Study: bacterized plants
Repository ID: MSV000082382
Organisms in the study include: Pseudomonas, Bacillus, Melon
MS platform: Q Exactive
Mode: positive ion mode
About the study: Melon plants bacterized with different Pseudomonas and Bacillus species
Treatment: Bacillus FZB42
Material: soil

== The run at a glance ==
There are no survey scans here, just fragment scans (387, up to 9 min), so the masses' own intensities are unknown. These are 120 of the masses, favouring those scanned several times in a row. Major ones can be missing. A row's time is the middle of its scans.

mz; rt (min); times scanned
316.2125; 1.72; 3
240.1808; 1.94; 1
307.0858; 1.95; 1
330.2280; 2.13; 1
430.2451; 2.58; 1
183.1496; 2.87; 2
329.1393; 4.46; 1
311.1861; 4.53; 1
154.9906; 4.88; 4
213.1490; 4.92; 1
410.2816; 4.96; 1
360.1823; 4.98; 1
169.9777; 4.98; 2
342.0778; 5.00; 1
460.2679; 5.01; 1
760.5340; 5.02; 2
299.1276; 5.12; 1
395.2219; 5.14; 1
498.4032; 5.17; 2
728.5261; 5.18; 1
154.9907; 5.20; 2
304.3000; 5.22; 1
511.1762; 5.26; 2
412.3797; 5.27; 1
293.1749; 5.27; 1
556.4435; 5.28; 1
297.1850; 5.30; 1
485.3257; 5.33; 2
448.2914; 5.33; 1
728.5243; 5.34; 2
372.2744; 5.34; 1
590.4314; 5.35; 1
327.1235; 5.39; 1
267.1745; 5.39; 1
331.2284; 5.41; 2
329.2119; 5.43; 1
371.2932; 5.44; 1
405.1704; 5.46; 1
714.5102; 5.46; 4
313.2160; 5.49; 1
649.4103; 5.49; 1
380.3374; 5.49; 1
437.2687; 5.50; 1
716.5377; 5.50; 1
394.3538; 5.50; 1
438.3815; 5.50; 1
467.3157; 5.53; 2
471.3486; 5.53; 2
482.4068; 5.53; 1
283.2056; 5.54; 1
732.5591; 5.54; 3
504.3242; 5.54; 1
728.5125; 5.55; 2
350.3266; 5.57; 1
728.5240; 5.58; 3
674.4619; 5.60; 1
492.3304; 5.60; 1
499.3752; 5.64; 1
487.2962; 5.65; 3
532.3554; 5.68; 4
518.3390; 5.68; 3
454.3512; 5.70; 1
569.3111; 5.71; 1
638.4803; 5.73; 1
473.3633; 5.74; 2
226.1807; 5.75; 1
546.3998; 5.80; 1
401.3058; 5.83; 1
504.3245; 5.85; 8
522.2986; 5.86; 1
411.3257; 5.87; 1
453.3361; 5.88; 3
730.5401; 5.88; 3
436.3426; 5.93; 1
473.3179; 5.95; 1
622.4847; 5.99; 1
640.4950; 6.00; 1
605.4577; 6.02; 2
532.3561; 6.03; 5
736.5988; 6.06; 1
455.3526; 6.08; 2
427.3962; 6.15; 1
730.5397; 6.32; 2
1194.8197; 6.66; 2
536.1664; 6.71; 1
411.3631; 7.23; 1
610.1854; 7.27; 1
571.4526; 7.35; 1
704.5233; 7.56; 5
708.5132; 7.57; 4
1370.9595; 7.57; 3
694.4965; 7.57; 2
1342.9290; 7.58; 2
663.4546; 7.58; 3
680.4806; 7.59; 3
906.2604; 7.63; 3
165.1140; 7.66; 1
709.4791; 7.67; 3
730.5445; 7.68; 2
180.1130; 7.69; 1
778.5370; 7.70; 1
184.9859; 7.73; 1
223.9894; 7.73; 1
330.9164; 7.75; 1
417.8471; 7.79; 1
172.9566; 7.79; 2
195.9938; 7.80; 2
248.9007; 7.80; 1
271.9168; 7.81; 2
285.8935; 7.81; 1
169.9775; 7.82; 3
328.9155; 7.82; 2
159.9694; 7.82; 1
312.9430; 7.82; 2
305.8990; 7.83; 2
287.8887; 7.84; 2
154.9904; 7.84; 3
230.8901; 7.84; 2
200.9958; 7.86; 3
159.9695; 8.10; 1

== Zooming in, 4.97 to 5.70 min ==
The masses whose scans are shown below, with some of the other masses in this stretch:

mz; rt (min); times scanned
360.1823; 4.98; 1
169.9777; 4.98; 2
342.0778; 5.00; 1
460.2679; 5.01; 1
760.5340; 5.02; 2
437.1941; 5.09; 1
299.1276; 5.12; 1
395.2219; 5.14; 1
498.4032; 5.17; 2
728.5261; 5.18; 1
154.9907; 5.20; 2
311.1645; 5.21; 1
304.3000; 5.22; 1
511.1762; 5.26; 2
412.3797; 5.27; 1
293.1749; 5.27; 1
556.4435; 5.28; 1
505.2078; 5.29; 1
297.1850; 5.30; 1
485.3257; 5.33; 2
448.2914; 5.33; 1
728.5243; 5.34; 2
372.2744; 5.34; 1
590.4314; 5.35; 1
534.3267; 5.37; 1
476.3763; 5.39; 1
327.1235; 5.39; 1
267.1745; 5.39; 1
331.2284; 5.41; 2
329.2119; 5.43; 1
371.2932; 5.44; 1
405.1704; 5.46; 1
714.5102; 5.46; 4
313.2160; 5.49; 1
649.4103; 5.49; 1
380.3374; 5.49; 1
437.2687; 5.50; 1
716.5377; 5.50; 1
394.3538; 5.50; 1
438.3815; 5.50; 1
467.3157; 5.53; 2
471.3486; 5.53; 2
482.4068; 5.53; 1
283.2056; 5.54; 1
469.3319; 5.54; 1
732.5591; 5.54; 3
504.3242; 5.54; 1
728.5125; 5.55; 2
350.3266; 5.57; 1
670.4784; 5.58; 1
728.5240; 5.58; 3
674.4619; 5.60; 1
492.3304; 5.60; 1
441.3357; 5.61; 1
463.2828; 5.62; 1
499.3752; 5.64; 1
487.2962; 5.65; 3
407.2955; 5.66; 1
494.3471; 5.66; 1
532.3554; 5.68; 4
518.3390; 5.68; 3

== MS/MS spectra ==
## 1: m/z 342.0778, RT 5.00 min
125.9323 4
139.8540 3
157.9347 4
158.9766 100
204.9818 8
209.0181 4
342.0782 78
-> Tentatively Propiconazole, CCCC1COC(Cn2cncn2)(c2ccc(Cl)cc2Cl)O1 (C15H17Cl2N3O2, [M+H]+).
Chance of each structure for C15H17Cl2N3O2 [M+H]+: 0.64 Propiconazole, CCCC1COC(Cn2cncn2)(c2ccc(Cl)cc2Cl)O1; 0.36 other
Peak assignments: m/z 342.0782 C15H18Cl2N3O2+ precursor; m/z 204.9818 C8H7Cl2O2+ loss of C7H11N3; m/z 158.9766 C7H5Cl2+ loss of C8H13N3O2

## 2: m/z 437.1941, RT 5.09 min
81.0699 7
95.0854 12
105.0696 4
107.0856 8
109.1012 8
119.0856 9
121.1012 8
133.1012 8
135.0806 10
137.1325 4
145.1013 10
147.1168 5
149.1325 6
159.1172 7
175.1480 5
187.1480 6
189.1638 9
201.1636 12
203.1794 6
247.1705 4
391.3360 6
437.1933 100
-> By mass alone: 159.1172 C12H15+, 145.1013 C11H13+, 107.0856 C8H11+, 81.0699 C6H9+. No formula scored well. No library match.

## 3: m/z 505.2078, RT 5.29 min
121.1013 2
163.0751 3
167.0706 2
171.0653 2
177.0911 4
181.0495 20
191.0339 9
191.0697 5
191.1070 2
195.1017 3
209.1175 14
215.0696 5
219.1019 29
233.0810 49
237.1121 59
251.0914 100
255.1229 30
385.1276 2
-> Tentative composition C26H33O10+.
Peak assignments: m/z 255.1229 C13H19O5+; m/z 251.0914 C13H15O5+; m/z 237.1121 C13H17O4+; m/z 233.0810 C13H13O4+; m/z 219.1019 C13H15O3+; m/z 215.0696 C13H11O3+; m/z 209.1175 C12H17O3+; m/z 191.0697 C11H11O3+; m/z 191.0339 C10H7O4+; m/z 181.0495 C9H9O4+; m/z 177.0911 C11H13O2+

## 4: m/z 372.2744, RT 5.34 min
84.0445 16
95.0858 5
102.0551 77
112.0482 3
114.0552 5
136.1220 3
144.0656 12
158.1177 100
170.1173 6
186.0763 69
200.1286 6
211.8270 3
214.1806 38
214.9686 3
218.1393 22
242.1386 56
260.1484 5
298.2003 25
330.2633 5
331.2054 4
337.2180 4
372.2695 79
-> By mass alone: 144.0656 C6H10NO3+, 102.0551 C4H8NO2+, 84.0445 C4H6NO+. Often a marker: 84.0445 (glutamate or glutamine fragment); isomers are possible. Candidate ion formulas, none certain: C20H38NO5+, score 0.46. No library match.

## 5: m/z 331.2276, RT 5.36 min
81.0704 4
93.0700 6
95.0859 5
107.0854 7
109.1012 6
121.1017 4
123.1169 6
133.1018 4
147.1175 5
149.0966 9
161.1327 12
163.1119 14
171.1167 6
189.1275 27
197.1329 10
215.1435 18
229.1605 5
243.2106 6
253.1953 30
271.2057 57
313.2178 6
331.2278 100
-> Likely formula C21H30O3 ([M+H]+, ion C21H31O3+).
Chance of each structure for C21H30O3 [M+H]+: 0.06 COC(=O)C1(C)CCCC2(C)C3CC4C(=O)CC3(C=C4C)CCC12; 0.04 C=CC1(C)CCC2=C(CCC3C(C)(C(=O)OC)CCCC23C)C1=O; 0.90 other
Peak assignments: m/z 331.2278 C21H31O3+ precursor; m/z 313.2178 C21H29O2+ loss of H2O; m/z 271.2057 C19H27O+ loss of C2H4O2; m/z 253.1953 C19H25+ loss of C2H6O3; m/z 243.2106 C18H27+ loss of C3H4O3; m/z 229.1605 C16H21O+ loss of C5H10O2; m/z 215.1435 C15H19O+ loss of C6H12O2; m/z 197.1329 C15H17+ loss of C6H14O3; m/z 189.1275 C13H17O+ loss of C8H14O2; m/z 171.1167 C13H15+ loss of C8H16O3; m/z 163.1119 C11H15O+ loss of C10H16O2; m/z 161.1327 C12H17+ loss of C9H14O3; m/z 149.0966 C10H13O+ loss of C11H18O2; m/z 147.1175 C11H15+ loss of C10H16O3; m/z 133.1018 C10H13+ loss of C11H18O3; m/z 123.1169 C9H15+; m/z 121.1017 C9H13+; m/z 109.1012 C8H13+; m/z 107.0854 C8H11+; m/z 95.0859 C7H11+; m/z 93.0700 C7H9+; m/z 81.0704 C6H9+

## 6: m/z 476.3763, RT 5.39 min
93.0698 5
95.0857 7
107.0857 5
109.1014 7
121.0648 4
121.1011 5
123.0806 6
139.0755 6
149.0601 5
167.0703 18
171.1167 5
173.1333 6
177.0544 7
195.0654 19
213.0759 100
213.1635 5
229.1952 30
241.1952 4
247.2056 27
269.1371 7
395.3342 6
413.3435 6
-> By mass alone: 173.1333 C13H17+, 109.1014 C8H13+, 107.0857 C8H11+, 95.0857 C7H11+. No formula scored well. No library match.

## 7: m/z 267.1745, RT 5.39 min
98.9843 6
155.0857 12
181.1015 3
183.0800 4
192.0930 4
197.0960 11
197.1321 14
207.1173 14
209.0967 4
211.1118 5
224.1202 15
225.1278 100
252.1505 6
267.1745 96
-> Composition C19H23O+; not identified further.
Peak assignments: m/z 267.1745 C19H23O+ precursor; m/z 225.1278 C16H17O+ loss of C3H6; m/z 211.1118 C15H15O+ loss of C4H8; m/z 207.1173 C16H15+ loss of C3H8O; m/z 197.1321 C15H17+ loss of C4H6O; m/z 197.0960 C14H13O+ loss of C5H10; m/z 183.0800 C13H11O+ loss of C6H12; m/z 155.0857 C12H11+ loss of C7H12O

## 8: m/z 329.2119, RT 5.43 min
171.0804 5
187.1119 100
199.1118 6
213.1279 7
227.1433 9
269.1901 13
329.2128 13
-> Likely formula C21H28O3 ([M+H]+, ion C21H29O3+).
Chance of each structure for C21H28O3 [M+H]+: 0.49 methyl 7-oxodehydroabietate, COC(=O)C1(C)CCCC2(C)c3ccc(C(C)C)cc3C(=O)CC12; 0.14 COC(=O)C1(C)CCCC2(C)c3cc(O)c(C(C)C)cc3C=CC12; 0.06 C=C(C)c1cc(O)cc2c1CCC1C(C)(C(=O)OC)CCCC21C; 0.31 other
Peak assignments: m/z 329.2128 C21H29O3+ precursor; m/z 269.1901 C19H25O+ loss of C2H4O2; m/z 227.1433 C16H19O+ loss of C5H10O2; m/z 213.1279 C15H17O+ loss of C6H12O2; m/z 199.1118 C14H15O+ loss of C7H14O2; m/z 187.1119 C13H15O+ loss of C8H14O2; m/z 171.0804 C12H11O+ loss of C9H18O2

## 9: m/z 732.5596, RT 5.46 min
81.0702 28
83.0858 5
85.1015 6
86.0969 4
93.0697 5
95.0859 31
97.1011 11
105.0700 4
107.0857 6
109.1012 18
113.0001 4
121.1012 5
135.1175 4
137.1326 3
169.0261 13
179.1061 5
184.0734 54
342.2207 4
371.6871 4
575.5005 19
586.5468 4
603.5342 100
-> Lipid: PC 32:1 (C40H78NO8P, [M+H]+). Only the total of carbons and double bonds is known.
Peak assignments: m/z 603.5342 C39H71O4+; m/z 184.0734 C5H15NO4P+; m/z 179.1061 C11H15O2+; m/z 169.0261 C4H10O5P+; m/z 121.1012 C9H13+; m/z 109.1012 C8H13+; m/z 107.0857 C8H11+; m/z 105.0700 C8H9+; m/z 97.1011 C7H13+; m/z 95.0859 C7H11+; m/z 93.0697 C7H9+; m/z 85.1015 C6H13+; m/z 83.0858 C6H11+; m/z 81.0702 C6H9+

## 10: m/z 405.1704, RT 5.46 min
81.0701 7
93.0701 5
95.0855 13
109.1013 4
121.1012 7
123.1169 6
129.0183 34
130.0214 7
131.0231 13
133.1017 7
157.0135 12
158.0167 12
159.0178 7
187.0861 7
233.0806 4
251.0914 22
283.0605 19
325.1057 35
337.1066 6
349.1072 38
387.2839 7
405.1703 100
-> [M+H]+ of C25H24O5; probably osajin, CC(C)=CCc1c2c(c3occ(-c4ccc(O)cc4)c(=O)c3c1O)C=CC(C)(C)O2 or a near isomer. This scan alone may not settle the call.
Chance of each structure for C25H24O5 [M+H]+: 0.38 osajin, CC(C)=CCc1c2c(c3occ(-c4ccc(O)cc4)c(=O)c3c1O)C=CC(C)(C)O2; 0.03 Warangalone, CC(C)=CCc1c2c(c(O)c3c(=O)c(-c4ccc(O)cc4)coc13)C=CC(C)(C)O2; 0.59 other
Peak assignments: m/z 405.1703 C25H25O5+ precursor; m/z 349.1072 C21H17O5+ loss of C4H8; m/z 337.1066 C20H17O5+ loss of C5H8; m/z 325.1057 C19H17O5+ loss of C6H8; m/z 283.0605 C16H11O5+ loss of C9H14; m/z 251.0914 C13H15O5+ loss of C12H10; m/z 233.0806 C13H13O4+ loss of C12H12O; m/z 157.0135 C6H5O5+; m/z 133.1017 C10H13+; m/z 129.0183 C5H5O4+; m/z 123.1169 C9H15+; m/z 121.1012 C9H13+; m/z 109.1013 C8H13+; m/z 95.0855 C7H11+; m/z 93.0701 C7H9+; m/z 81.0701 C6H9+

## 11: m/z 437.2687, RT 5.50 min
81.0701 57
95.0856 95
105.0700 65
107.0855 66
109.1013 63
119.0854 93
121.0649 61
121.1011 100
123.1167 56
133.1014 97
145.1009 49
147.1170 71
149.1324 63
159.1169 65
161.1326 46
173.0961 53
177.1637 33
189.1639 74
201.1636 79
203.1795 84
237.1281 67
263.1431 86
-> By mass alone: 161.1326 C12H17+, 147.1170 C11H15+, 133.1014 C10H13+, 109.1013 C8H13+, 105.0700 C8H9+, 81.0701 C6H9+. Candidate ion formulas, none certain: C28H37O4+, score 0.32; C21H42O7P+, score 0.26. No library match.

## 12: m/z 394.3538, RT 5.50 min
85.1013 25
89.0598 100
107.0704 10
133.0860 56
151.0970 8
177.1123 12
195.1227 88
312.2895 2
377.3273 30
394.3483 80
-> Neutral losses: NH3 to 377.3273. By mass alone: 107.0704 C4H11O3+, 89.0598 C4H9O2+, 85.1013 C6H13+. Often a marker: 89.0598 (polyethylene glycol unit); isomers are possible. No formula scored well. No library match.

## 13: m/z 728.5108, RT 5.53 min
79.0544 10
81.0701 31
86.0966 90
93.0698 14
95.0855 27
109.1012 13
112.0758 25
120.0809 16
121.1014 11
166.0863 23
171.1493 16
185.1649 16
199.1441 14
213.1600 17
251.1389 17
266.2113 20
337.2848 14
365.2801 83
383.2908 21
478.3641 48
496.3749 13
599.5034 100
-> By mass alone: 121.1014 C9H13+, 120.0809 C8H10N+, 86.0966 C5H12N+, 81.0701 C6H9+, 79.0544 C6H7+. Often a marker: 120.0809 (phenylalanine immonium); isomers are possible. No formula scored well. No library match.

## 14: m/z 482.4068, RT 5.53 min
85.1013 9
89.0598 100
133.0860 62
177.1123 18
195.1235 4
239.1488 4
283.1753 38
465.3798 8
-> Likely formula C25H52O7 ([M+NH4]+, ion C25H56NO7+).
Chance of each structure for C25H52O7 [M+NH4]+: 0.13 CCCCCCCCCCCCCOCCOCCOCCOCCOCCOCCO; 0.07 CCCCCCCCCCCC(C)OCCOCCOCCOCCOCCOCCO (in silico); 0.80 other
Peak assignments: m/z 465.3798 C25H53O7+ loss of NH3; m/z 283.1753 C12H27O7+ loss of C13H29N; m/z 239.1488 C10H23O6+; m/z 85.1013 C6H13+

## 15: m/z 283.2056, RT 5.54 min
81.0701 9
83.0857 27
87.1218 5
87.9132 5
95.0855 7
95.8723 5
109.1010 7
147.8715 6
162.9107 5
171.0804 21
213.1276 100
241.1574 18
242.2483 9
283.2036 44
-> Composition C20H27O+; not identified further.
Chance of each structure for C20H26O [M+H]+: 0.08 CC(C)=CCCc1c(C)ccc2cc(C(C)C)c(O)cc12; 0.07 5,5,9-trimethyl-3-propan-2-yl-7,8-dihydro-6H-anthracen-2-ol, Cc1c2c(cc3cc(C(C)C)c(O)cc13)C(C)(C)CCC2; 0.85 other
Peak assignments: m/z 283.2036 C20H27O+ precursor; m/z 241.1574 C17H21O+ loss of C3H6; m/z 213.1276 C15H17O+ loss of C5H10; m/z 171.0804 C12H11O+ loss of C8H16; m/z 109.1010 C8H13+ loss of C12H14O; m/z 95.0855 C7H11+ loss of C13H16O; m/z 83.0857 C6H11+; m/z 81.0701 C6H9+

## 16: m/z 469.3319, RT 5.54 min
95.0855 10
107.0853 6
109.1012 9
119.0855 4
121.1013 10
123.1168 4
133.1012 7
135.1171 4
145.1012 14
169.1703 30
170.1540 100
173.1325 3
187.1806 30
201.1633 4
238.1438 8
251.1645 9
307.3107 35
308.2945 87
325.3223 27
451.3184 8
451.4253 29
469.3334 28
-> Composition C30H45O4+; not identified further. This scan alone may not settle the call. Much of the strong signal is not assigned to this ion.

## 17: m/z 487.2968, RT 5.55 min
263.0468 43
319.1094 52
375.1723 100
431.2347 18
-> Likely formula C29H43O4P ([M+H]+, ion C29H44O4P+). This scan alone may not settle the call.
Chance of each structure for C29H43O4P [M+H]+: 0.43 CC(C)(C)c1cc2c(c(C(C)(C)C)c1)OP(=O)(O)Oc1c(cc(C(C)(C)C)cc1C(C)(C)C)C2; 0.03 CC(C)(C)c1ccc2c(C(C)(C)C)c1Cc1c(C(C)(C)C)ccc(c1C(C)(C)C)OP(=O)(O)O2; 0.03 COP1(=O)Oc2c(cc(C(C)(C)C)cc2C(C)(C)C)-c2cc(C(C)(C)C)cc(C(C)(C)C)c2O1; 0.03 CC(C)(C)c1cc2c(c(C(C)(C)C)c1)Cc1c(cc(C(C)(C)C)cc1C(C)(C)C)OP(=O)(O)O2; 0.48 other
Peak assignments: m/z 431.2347 C25H36O4P+ loss of C4H8; m/z 375.1723 C21H28O4P+ loss of C8H16; m/z 319.1094 C17H20O4P+ loss of C12H24

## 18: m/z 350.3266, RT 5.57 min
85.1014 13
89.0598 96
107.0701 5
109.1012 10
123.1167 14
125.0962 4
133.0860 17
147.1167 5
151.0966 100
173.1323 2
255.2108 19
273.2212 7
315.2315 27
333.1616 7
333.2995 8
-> [M+NH4]+ of C19H40O4; probably 2-[2-(2-tridecoxyethoxy)ethoxy]ethanol, CCCCCCCCCCCCCOCCOCCOCCO or a near isomer.
Peak assignments: m/z 333.2995 C19H41O4+ loss of NH3; m/z 151.0966 C6H15O4+ loss of C13H29N; m/z 147.1167 C11H15+; m/z 123.1167 C9H15+; m/z 109.1012 C8H13+; m/z 107.0701 C4H11O3+; m/z 85.1014 C6H13+

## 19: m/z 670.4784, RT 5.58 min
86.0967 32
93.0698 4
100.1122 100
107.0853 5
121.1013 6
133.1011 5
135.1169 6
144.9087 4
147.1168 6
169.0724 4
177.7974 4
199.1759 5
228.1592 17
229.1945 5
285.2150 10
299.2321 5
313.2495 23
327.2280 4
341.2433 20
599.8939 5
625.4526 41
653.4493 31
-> Likely formula C34H60N4O8 ([M+NH4]+, ion C34H64N5O8+).
Peak assignments: m/z 653.4493 C34H61N4O8+ loss of NH3; m/z 625.4526 C33H61N4O7+ loss of CH3NO; m/z 341.2433 C18H33N2O4+; m/z 327.2280 C17H31N2O4+; m/z 313.2495 C17H33N2O3+; m/z 299.2321 C16H31N2O3+; m/z 285.2150 C15H29N2O3+; m/z 229.1945 C17H25+; m/z 228.1592 C12H22NO3+; m/z 147.1168 C11H15+; m/z 135.1169 C10H15+; m/z 133.1011 C10H13+; m/z 121.1013 C9H13+; m/z 107.0853 C8H11+; m/z 100.1122 C6H14N+; m/z 93.0698 C7H9+; m/z 86.0967 C5H12N+

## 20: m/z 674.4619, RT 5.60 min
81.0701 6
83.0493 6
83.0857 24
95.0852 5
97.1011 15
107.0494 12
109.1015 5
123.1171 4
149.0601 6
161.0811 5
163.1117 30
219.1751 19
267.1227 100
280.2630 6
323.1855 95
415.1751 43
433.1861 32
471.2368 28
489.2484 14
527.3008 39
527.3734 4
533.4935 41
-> Tentative composition C39H64NO8+. This scan alone may not settle the call.
Peak assignments: m/z 527.3734 C33H51O5+ loss of C6H13NO3; m/z 489.2484 C27H37O8+ loss of C12H27N; m/z 433.1861 C23H29O8+; m/z 323.1855 C18H27O5+; m/z 280.2630 C18H34NO+; m/z 267.1227 C14H19O5+; m/z 219.1751 C15H23O+; m/z 163.1117 C11H15O+; m/z 161.0811 C7H13O4+; m/z 149.0601 C9H9O2+; m/z 123.1171 C9H15+; m/z 109.1015 C8H13+; m/z 107.0494 C7H7O+; m/z 97.1011 C7H13+; m/z 95.0852 C7H11+; m/z 83.0857 C6H11+; m/z 83.0493 C5H7O+; m/z 81.0701 C6H9+

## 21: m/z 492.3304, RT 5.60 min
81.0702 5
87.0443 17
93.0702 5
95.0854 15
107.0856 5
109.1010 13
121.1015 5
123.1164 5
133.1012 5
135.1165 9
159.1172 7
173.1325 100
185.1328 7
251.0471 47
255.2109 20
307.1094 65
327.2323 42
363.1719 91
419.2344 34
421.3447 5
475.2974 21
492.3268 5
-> Likely formula C28H42O6 ([M+NH4]+, ion C28H46NO6+).

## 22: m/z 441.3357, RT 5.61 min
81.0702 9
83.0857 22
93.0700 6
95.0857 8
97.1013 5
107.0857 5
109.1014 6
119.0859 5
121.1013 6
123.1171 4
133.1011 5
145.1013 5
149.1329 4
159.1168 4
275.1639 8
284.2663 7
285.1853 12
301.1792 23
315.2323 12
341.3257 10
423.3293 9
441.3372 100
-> Composition C29H45O3+; not identified further. This scan alone may not settle the call.
Peak assignments: m/z 441.3372 C29H45O3+ precursor; m/z 423.3293 C29H43O2+ loss of H2O; m/z 315.2323 C21H31O2+ loss of C8H14O; m/z 301.1792 C19H25O3+ loss of C10H20; m/z 285.1853 C19H25O2+ loss of C10H20O; m/z 275.1639 C17H23O3+ loss of C12H22; m/z 159.1168 C12H15+; m/z 149.1329 C11H17+; m/z 145.1013 C11H13+; m/z 133.1011 C10H13+; m/z 123.1171 C9H15+; m/z 121.1013 C9H13+; m/z 119.0859 C9H11+; m/z 109.1014 C8H13+; m/z 107.0857 C8H11+; m/z 97.1013 C7H13+; m/z 95.0857 C7H11+; m/z 93.0700 C7H9+; m/z 83.0857 C6H11+; m/z 81.0702 C6H9+

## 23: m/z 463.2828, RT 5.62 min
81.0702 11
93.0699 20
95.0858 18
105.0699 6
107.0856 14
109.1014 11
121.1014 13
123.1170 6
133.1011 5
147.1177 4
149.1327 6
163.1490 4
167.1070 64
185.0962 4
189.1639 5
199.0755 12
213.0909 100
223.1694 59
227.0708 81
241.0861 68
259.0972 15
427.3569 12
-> Likely siloxane background ion. This scan alone may not settle the call.

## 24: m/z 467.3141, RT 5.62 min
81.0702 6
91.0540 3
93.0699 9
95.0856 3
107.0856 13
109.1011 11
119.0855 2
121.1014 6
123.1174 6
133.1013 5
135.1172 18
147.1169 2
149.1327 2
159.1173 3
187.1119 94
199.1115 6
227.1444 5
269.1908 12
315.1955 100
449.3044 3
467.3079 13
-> Likely formula C30H42O4 ([M+H]+, ion C30H43O4+).
Peak assignments: m/z 315.1955 C20H27O3+ loss of C10H16O; m/z 269.1908 C19H25O+ loss of C11H18O3; m/z 227.1444 C16H19O+; m/z 199.1115 C14H15O+; m/z 187.1119 C13H15O+; m/z 135.1172 C10H15+; m/z 133.1013 C10H13+; m/z 123.1174 C9H15+; m/z 121.1014 C9H13+; m/z 109.1011 C8H13+; m/z 107.0856 C8H11+; m/z 93.0699 C7H9+; m/z 81.0702 C6H9+

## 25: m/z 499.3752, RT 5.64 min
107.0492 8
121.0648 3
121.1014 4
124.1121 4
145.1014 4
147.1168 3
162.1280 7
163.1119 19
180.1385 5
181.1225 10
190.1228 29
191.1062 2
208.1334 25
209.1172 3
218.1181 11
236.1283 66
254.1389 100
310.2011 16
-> Tentative composition C27H51N2O6+.
Peak assignments: m/z 310.2011 C17H28NO4+ loss of C10H23NO2; m/z 254.1389 C13H20NO4+; m/z 236.1283 C13H18NO3+; m/z 218.1181 C13H16NO2+; m/z 208.1334 C12H18NO2+; m/z 190.1228 C12H16NO+; m/z 181.1225 C11H17O2+; m/z 180.1385 C11H18NO+; m/z 163.1119 C11H15O+; m/z 162.1280 C11H16N+; m/z 107.0492 C7H7O+

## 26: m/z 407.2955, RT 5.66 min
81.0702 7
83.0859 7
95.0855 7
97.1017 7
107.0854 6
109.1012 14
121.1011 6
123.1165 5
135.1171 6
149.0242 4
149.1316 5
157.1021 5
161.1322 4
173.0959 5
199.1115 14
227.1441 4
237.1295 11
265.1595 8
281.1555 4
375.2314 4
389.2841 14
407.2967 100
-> Composition C28H39O2+; not identified further.
Peak assignments: m/z 407.2967 C28H39O2+ precursor; m/z 389.2841 C28H37O+ loss of H2O; m/z 281.1555 C19H21O2+ loss of C9H18; m/z 265.1595 C19H21O+ loss of C9H18O; m/z 237.1295 C17H17O+ loss of C11H22O; m/z 227.1441 C16H19O+ loss of C12H20O; m/z 199.1115 C14H15O+; m/z 173.0959 C12H13O+; m/z 161.1322 C12H17+; m/z 157.1021 C12H13+; m/z 149.1316 C11H17+; m/z 135.1171 C10H15+; m/z 123.1165 C9H15+; m/z 121.1011 C9H13+; m/z 109.1012 C8H13+; m/z 107.0854 C8H11+; m/z 97.1017 C7H13+; m/z 95.0855 C7H11+; m/z 83.0859 C6H11+; m/z 81.0702 C6H9+

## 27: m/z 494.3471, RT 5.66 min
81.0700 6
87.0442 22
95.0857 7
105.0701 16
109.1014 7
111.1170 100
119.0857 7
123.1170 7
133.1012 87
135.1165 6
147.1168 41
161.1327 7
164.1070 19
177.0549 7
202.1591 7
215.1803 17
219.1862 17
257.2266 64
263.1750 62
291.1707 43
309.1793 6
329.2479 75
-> By mass alone: 161.1327 C12H17+, 123.1170 C9H15+, 119.0857 C9H11+, 111.1170 C8H15+, 109.1014 C8H13+, 105.0701 C8H9+, 95.0857 C7H11+, 87.0442 C4H7O2+, 81.0700 C6H9+. Candidate ion formulas, none certain: C28H48NO6+, score 0.22. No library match.

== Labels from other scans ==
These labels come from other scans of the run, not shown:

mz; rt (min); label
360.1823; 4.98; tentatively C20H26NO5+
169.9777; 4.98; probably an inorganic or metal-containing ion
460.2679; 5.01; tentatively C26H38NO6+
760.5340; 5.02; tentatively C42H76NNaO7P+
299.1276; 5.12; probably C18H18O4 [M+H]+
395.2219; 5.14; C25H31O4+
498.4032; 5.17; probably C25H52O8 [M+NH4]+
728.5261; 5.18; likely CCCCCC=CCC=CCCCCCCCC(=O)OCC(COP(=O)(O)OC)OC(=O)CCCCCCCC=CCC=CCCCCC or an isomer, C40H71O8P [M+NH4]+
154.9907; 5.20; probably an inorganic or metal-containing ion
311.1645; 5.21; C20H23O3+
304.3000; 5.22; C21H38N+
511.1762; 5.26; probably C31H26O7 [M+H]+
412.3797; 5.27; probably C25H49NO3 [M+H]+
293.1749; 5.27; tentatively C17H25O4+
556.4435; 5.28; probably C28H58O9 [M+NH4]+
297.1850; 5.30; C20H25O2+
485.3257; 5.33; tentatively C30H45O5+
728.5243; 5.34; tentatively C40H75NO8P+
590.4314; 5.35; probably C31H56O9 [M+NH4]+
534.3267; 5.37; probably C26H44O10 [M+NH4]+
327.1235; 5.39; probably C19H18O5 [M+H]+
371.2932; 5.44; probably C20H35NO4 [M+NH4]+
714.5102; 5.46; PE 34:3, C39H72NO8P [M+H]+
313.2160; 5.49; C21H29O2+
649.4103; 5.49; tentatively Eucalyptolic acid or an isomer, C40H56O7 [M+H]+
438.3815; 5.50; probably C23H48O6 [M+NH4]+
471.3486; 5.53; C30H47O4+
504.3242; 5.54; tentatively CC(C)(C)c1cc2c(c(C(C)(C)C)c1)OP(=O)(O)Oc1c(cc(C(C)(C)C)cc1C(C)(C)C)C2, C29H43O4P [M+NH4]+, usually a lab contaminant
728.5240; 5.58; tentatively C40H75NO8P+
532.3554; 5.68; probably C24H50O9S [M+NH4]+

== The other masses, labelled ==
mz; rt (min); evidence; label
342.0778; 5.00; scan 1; tentatively Propiconazole, C15H17Cl2N3O2 [M+H]+
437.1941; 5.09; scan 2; no label
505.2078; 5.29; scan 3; tentatively C26H33O10+
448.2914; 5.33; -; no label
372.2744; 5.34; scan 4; no label
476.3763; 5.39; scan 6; no label
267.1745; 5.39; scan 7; C19H23O+
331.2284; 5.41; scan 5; probably C21H30O3 [M+H]+
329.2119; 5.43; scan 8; probably C21H28O3 [M+H]+
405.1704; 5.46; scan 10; likely osajin or an isomer, C25H24O5 [M+H]+
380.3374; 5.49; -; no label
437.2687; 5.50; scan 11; no label
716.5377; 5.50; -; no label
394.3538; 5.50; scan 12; no label
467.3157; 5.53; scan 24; probably C30H42O4 [M+H]+
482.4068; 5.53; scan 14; probably C25H52O7 [M+NH4]+
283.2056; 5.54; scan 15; C20H27O+
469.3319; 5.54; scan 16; probably C30H45O4+ (the spectrum may be mixed)
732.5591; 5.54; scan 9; PC 32:1, C40H78NO8P [M+H]+
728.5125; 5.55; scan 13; no label
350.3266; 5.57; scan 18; likely 2-[2-(2-tridecoxyethoxy)ethoxy]ethanol or an isomer, C19H40O4 [M+NH4]+, usually a lab contaminant
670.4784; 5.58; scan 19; probably C34H60N4O8 [M+NH4]+
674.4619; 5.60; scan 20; tentatively C39H64NO8+
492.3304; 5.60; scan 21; probably C28H42O6 [M+NH4]+
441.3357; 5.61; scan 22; probably C29H45O3+
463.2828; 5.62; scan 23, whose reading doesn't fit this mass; no label
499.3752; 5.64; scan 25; tentatively C27H51N2O6+
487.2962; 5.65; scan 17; probably C29H43O4P [M+H]+
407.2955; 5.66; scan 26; C28H39O2+
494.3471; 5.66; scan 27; no label
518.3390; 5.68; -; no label